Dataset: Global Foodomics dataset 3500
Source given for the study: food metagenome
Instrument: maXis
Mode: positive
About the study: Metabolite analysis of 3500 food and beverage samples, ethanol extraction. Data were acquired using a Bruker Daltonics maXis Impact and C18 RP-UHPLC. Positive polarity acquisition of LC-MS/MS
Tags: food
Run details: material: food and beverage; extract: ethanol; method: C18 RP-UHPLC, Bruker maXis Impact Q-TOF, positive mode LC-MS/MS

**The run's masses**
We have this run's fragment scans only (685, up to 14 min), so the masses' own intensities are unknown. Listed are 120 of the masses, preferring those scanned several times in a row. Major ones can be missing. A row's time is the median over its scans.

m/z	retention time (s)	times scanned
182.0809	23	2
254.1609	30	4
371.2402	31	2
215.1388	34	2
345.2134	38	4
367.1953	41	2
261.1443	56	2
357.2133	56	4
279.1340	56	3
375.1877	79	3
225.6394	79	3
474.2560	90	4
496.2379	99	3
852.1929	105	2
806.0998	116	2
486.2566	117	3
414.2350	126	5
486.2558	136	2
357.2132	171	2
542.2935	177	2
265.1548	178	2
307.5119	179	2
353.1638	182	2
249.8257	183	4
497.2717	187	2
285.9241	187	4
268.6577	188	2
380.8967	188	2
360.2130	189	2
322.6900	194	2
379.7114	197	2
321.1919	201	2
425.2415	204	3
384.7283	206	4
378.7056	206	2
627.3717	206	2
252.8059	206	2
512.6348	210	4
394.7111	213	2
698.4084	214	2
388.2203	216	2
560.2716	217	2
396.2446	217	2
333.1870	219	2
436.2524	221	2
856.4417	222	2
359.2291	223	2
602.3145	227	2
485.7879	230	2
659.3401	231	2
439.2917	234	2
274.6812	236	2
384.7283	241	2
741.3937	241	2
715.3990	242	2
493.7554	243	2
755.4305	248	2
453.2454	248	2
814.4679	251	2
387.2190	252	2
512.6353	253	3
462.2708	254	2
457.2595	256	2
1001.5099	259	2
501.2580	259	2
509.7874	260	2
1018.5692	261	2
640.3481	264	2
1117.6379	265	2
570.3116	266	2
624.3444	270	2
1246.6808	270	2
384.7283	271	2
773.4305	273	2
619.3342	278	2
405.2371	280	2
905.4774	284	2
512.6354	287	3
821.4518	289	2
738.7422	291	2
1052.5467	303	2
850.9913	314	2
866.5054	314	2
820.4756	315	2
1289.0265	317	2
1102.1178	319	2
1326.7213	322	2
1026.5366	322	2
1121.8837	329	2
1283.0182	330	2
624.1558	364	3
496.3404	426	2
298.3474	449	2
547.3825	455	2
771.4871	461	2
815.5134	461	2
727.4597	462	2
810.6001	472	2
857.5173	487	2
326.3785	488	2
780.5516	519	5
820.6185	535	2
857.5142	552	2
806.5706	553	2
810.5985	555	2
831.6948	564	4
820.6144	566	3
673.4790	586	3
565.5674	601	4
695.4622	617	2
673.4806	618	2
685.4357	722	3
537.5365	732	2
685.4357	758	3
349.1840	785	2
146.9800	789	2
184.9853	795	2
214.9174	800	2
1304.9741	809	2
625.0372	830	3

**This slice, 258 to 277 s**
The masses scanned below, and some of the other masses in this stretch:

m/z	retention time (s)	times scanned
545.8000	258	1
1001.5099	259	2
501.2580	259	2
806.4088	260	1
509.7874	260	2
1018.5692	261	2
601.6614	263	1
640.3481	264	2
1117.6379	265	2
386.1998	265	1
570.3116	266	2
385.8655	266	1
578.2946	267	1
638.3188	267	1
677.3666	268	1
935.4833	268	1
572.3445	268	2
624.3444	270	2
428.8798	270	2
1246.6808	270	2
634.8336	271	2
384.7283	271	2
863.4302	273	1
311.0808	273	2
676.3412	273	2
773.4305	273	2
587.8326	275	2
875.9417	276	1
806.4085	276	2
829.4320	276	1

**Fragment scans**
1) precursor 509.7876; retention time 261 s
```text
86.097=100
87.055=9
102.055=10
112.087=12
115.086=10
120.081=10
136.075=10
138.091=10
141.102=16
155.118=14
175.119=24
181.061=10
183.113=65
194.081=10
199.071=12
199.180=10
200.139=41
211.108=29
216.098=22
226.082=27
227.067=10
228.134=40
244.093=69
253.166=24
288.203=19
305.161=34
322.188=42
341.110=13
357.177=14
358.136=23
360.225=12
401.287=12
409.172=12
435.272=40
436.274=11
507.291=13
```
Small ions: 141.102 C7H13N2O+, 138.091 C8H12NO+, 136.075 C8H10NO+, 120.081 C8H10N+, 115.086 C5H11N2O+, 112.087 C5H10N3+, 102.055 C4H8NO2+, 87.055 C3H7N2O+, 86.097 C5H12N+. Commonly read as 86.097 (leucine or isoleucine immonium), though other structures fit. No confident formula. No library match.

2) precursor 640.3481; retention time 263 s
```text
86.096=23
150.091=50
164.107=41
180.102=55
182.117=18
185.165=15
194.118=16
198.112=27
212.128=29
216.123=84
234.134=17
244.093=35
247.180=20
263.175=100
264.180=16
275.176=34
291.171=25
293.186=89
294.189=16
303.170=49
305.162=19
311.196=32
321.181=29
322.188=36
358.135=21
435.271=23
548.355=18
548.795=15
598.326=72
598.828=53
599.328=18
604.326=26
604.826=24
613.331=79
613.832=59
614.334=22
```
Precursor loses 2 H2O to 604.326. Small ions: 164.107 C10H14NO+, 150.091 C9H12NO+, 86.096 C5H12N+. Commonly read as 86.096 (leucine or isoleucine immonium), though other structures fit. No confident formula. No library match.

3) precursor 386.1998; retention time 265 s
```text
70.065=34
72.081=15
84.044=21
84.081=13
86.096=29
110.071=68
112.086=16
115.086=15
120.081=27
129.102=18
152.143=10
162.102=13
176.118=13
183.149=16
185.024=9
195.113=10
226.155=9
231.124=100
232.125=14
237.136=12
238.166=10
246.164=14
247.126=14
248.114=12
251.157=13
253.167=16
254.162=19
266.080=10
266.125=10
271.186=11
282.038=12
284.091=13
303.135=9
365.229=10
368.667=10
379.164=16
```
Small ions: 162.102 C9H12N3+, 152.143 C10H18N+, 129.102 C6H13N2O+, 115.086 C5H11N2O+, 112.086 C5H10N3+, 110.071 C5H8N3+, 86.096 C5H12N+, 84.081 C5H10N+, 84.044 C4H6NO+, 72.081 C4H10N+, 70.065 C4H8N+. Commonly read as 110.071 (histidine immonium), 86.096 (leucine or isoleucine immonium), 84.044 (glutamate or glutamine fragment), though other structures fit. No confident formula. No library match.

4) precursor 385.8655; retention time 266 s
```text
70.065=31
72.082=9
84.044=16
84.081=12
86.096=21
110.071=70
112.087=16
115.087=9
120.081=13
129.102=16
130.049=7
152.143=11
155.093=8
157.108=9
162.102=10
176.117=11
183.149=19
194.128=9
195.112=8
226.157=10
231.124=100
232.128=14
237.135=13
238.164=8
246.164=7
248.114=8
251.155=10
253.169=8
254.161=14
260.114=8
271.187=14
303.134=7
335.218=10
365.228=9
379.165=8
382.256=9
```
Small ions: 162.102 C9H12N3+, 157.108 C6H13N4O+, 155.093 C6H11N4O+, 152.143 C10H18N+, 130.049 C5H8NO3+, 120.081 C8H10N+, 115.087 C5H11N2O+, 112.087 C5H10N3+, 110.071 C5H8N3+, 86.096 C5H12N+, 84.081 C5H10N+, 84.044 C4H6NO+, 70.065 C4H8N+. Commonly read as 110.071 (histidine immonium), 86.096 (leucine or isoleucine immonium), 84.044 (glutamate or glutamine fragment), though other structures fit. No confident formula. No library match.

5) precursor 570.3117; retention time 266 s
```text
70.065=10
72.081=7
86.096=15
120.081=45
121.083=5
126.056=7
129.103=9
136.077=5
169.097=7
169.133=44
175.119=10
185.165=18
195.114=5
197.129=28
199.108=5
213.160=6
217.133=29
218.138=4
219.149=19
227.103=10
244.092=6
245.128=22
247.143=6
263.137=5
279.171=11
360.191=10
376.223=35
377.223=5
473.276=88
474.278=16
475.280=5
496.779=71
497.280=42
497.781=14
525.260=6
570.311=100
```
Small ions: 169.133 C9H17N2O+, 169.097 C8H13N2O2+, 120.081 C8H10N+, 86.096 C5H12N+, 72.081 C4H10N+, 70.065 C4H8N+. Commonly read as 120.081 (phenylalanine immonium), 86.096 (leucine or isoleucine immonium), though other structures fit. No confident formula. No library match.

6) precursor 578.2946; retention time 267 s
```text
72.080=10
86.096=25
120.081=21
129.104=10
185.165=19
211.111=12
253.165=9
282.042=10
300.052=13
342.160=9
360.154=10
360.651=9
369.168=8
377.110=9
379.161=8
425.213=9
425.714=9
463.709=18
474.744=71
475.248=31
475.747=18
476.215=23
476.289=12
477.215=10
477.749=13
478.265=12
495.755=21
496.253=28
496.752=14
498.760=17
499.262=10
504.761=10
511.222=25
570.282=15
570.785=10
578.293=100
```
Small ions: 120.081 C8H10N+, 86.096 C5H12N+, 72.080 C4H10N+. Commonly read as 120.081 (phenylalanine immonium), 86.096 (leucine or isoleucine immonium), though other structures fit. No confident formula. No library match.

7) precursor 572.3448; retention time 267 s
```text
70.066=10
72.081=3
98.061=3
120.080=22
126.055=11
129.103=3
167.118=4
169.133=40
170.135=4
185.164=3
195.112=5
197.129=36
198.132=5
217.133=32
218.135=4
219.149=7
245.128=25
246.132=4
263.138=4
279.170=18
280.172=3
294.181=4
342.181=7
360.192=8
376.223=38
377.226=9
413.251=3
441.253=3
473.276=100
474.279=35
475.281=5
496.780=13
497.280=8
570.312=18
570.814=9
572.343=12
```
Tentatively CC(C)CC(NC(=O)C(Cc1ccccc1)NC(=O)C1CCCN1C(=O)C1CCCN1C(=O)C(N)C(C)C)C(=O)O or a related isomer (C30H45N5O6, [M+H]+). Confidence 0.54. Likely class: Polypeptides.
Peak assignments:
- 70.066 C4H8N+
- 120.080 C8H10N+
- 126.055 C6H8NO2+
- 169.133 C9H17N2O+
- 195.112 C10H15N2O2+
- 197.129 C10H17N2O2+
- 217.133 C13H17N2O+
- 219.149 C13H19N2O+
- 245.128 C14H17N2O2+
- 263.138 C14H19N2O3+
- 279.170 C15H23N2O3+
- 294.181 C15H24N3O3+
- 342.181 C19H24N3O3+
- 360.192 C19H26N3O4+
- 376.223 C20H30N3O4+ loss of C10H16N2O2
- 473.276 C25H37N4O5+ loss of C5H9NO
- 572.343 precursor

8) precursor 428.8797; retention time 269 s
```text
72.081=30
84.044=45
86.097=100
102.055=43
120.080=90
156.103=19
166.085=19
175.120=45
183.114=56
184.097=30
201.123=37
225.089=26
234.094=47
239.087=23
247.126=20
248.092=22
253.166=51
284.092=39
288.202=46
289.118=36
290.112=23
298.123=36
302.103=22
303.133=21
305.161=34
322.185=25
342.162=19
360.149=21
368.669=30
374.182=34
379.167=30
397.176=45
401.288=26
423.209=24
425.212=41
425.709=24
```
Small ions: 120.080 C8H10N+, 102.055 C4H8NO2+, 86.097 C5H12N+, 84.044 C4H6NO+, 72.081 C4H10N+. Commonly read as 120.080 (phenylalanine immonium), 86.097 (leucine or isoleucine immonium), 84.044 (glutamate or glutamine fragment), though other structures fit. No confident formula. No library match.

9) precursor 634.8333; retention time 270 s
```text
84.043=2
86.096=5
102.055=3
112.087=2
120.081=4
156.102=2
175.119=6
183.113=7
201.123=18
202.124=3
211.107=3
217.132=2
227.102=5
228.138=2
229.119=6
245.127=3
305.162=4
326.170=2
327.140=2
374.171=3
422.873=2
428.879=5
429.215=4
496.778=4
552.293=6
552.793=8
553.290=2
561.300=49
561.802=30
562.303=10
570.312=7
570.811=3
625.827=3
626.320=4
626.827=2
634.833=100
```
Small ions: 120.081 C8H10N+, 102.055 C4H8NO2+, 86.096 C5H12N+. No confident formula. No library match.

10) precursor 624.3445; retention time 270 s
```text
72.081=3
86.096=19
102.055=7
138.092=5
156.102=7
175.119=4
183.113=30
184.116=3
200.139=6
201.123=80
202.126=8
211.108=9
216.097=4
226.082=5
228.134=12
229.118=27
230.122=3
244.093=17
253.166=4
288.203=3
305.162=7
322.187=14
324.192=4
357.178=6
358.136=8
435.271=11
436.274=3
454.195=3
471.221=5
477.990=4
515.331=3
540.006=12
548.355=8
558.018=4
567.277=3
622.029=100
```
Small ions: 156.102 C8H14NO2+, 102.055 C4H8NO2+, 86.096 C5H12N+. Commonly read as 86.096 (leucine or isoleucine immonium), though other structures fit. No confident formula. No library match.

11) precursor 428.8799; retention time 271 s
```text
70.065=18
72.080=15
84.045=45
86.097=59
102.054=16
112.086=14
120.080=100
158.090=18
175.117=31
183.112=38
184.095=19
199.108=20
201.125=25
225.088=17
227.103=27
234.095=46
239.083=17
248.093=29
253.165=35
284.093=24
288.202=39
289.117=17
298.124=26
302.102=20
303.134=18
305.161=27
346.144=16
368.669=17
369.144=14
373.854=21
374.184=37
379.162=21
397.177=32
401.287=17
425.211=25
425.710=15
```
Small ions: 112.086 C5H10N3+, 102.054 C4H8NO2+, 86.097 C5H12N+, 84.045 C4H6NO+, 72.080 C4H10N+, 70.065 C4H8N+. Commonly read as 86.097 (leucine or isoleucine immonium), 84.045 (glutamate or glutamine fragment), 70.065 (proline immonium), though other structures fit. No confident formula. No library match.

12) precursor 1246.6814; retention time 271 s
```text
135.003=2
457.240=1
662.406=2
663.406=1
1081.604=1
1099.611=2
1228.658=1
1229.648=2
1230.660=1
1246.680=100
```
Ion formula probably C56H92N15O17+. Confidence 0.50.
Structure candidates for C56H91N15O17 [M+H]+, most likely first:
- CCC(C)C1NC(=O)C(CCCN=C(N)N)NC(=O)C(CC(C)C)NC(=O)C(C(O)C(C)C)NC(=O)C(NC(=O)C(CC(C)C)NC(=O)C2(N)CC2)C(c2ccccc2)OC(=O)C(CO)NC(=O)C(C(O)C(N)=O)NC(=O)CNC(=O)C(C(C)O)NC1=O: 0.11
- not listed: 0.89
Peak assignments:
- 135.003 C2H3N2O5+
- 1229.648 C56H89N14O17+ loss of NH3
- 1230.660 C56H90N14O17+•
- 1246.680 precursor

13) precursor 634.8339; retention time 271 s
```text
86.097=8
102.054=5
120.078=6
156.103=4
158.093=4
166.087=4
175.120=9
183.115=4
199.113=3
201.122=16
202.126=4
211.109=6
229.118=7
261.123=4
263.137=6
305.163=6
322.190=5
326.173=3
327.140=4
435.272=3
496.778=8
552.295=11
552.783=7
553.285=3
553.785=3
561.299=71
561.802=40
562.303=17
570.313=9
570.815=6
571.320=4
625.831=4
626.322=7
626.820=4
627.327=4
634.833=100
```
Small ions: 102.054 C4H8NO2+, 86.097 C5H12N+. No confident formula. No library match.

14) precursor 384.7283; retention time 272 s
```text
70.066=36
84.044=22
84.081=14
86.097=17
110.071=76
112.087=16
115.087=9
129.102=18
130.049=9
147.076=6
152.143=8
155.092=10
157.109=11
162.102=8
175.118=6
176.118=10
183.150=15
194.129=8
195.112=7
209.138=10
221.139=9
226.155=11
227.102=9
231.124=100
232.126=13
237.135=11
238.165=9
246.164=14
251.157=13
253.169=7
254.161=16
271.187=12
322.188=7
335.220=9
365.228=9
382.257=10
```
Small ions: 162.102 C9H12N3+, 152.143 C10H18N+, 147.076 C5H11N2O3+, 129.102 C6H13N2O+, 115.087 C5H11N2O+, 112.087 C5H10N3+, 110.071 C5H8N3+, 86.097 C5H12N+, 84.081 C5H10N+, 84.044 C4H6NO+, 70.066 C4H8N+. Commonly read as 110.071 (histidine immonium), 86.097 (leucine or isoleucine immonium), 84.044 (glutamate or glutamine fragment), though other structures fit. No confident formula. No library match.

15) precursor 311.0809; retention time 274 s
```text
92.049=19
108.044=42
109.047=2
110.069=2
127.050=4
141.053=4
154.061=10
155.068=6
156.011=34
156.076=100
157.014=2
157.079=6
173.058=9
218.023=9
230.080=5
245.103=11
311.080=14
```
[M+H]+ of C12H14N4O4S, probably Sulfadimethoxine, COc1cc(NS(=O)(=O)c2ccc(N)cc2)nc(OC)n1. Confidence 0.79. Likely class: Benzene and substituted derivatives.
Structure candidates for C12H14N4O4S [M+H]+, most likely first:
- Sulfadimethoxine, COc1cc(NS(=O)(=O)c2ccc(N)cc2)nc(OC)n1: 0.79
- sulphamoprine, COc1cc(OC)nc(NS(=O)(=O)c2ccc(N)cc2)n1: 0.09
- Sulfadoxine, COc1ncnc(NS(=O)(=O)c2ccc(N)cc2)c1OC: 0.05
- not listed: 0.07
Peak assignments:
- 92.049 C6H6N+
- 108.044 C6H6NO+
- 127.050 C5H7N2O2+ loss of C7H8N2O2S
- 154.061 C6H8N3O2+ loss of C6H7NO2S
- 156.011 C6H6NO2S+ loss of C6H9N3O2
- 156.076 C6H10N3O2+ loss of C6H5NO2S
- 218.023 C6H8N3O4S+ loss of C6H7N
- 245.103 C12H13N4O2+ loss of H2O2S
- 311.080 precursor

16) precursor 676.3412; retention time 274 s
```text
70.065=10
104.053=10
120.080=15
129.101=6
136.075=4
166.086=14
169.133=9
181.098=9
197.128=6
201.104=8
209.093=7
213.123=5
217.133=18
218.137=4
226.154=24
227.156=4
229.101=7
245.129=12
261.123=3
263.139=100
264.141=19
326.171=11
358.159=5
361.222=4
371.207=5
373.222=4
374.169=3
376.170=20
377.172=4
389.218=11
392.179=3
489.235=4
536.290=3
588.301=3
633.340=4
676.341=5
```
Small ions: 169.133 C9H17N2O+, 120.080 C8H10N+, 70.065 C4H8N+. Commonly read as 120.080 (phenylalanine immonium), though other structures fit. No confident formula. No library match.

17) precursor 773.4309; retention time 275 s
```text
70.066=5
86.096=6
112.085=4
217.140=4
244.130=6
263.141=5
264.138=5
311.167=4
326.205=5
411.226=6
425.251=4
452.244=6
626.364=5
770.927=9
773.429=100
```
Ion formula probably C36H57N10O9+. This scan alone may not settle the call. Confidence 0.72.
Peak assignments:
- 86.096 C5H12N+
- 217.140 C7H17N6O2+
- 244.130 C11H14N7+
- 263.141 C17H17N3+•
- 264.138 C18H18NO+
- 626.364 C32H48N7O6+ loss of C4H9N3O3
- 773.429 precursor

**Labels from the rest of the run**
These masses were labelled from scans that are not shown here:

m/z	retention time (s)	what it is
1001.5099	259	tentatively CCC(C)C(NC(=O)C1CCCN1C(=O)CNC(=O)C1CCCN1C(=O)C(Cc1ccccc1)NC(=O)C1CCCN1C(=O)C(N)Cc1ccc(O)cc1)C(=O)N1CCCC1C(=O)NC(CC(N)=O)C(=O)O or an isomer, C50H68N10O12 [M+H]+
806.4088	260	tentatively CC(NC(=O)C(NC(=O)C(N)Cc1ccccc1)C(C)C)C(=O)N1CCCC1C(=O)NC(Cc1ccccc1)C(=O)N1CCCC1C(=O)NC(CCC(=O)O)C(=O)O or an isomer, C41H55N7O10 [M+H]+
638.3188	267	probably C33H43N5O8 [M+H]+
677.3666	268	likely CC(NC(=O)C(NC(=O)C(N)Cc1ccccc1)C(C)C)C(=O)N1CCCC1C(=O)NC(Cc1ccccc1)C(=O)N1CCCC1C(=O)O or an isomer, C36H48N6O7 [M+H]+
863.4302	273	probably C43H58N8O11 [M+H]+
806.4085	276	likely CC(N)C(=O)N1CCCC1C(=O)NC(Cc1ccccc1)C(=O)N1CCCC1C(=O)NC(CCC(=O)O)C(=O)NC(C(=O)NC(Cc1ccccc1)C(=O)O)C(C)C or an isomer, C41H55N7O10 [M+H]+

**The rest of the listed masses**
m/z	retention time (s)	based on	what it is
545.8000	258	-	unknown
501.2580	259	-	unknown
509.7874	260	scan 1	unknown
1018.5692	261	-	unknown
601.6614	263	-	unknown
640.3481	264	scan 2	unknown
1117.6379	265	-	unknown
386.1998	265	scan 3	unknown
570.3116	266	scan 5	unknown
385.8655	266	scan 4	unknown
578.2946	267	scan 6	unknown
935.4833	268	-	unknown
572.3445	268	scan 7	tentatively CC(C)CC(NC(=O)C(Cc1ccccc1)NC(=O)C1CCCN1C(=O)C1CCCN1C(=O)C(N)C(C)C)C(=O)O or an isomer, C30H45N5O6 [M+H]+
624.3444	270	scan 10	unknown
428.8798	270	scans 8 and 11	unknown
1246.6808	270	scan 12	tentatively C56H92N15O17+
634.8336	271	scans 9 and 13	unknown
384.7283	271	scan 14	unknown
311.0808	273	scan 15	likely Sulfadimethoxine, C12H14N4O4S [M+H]+, often an added standard
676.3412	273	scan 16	unknown
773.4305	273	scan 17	tentatively C36H57N10O9+
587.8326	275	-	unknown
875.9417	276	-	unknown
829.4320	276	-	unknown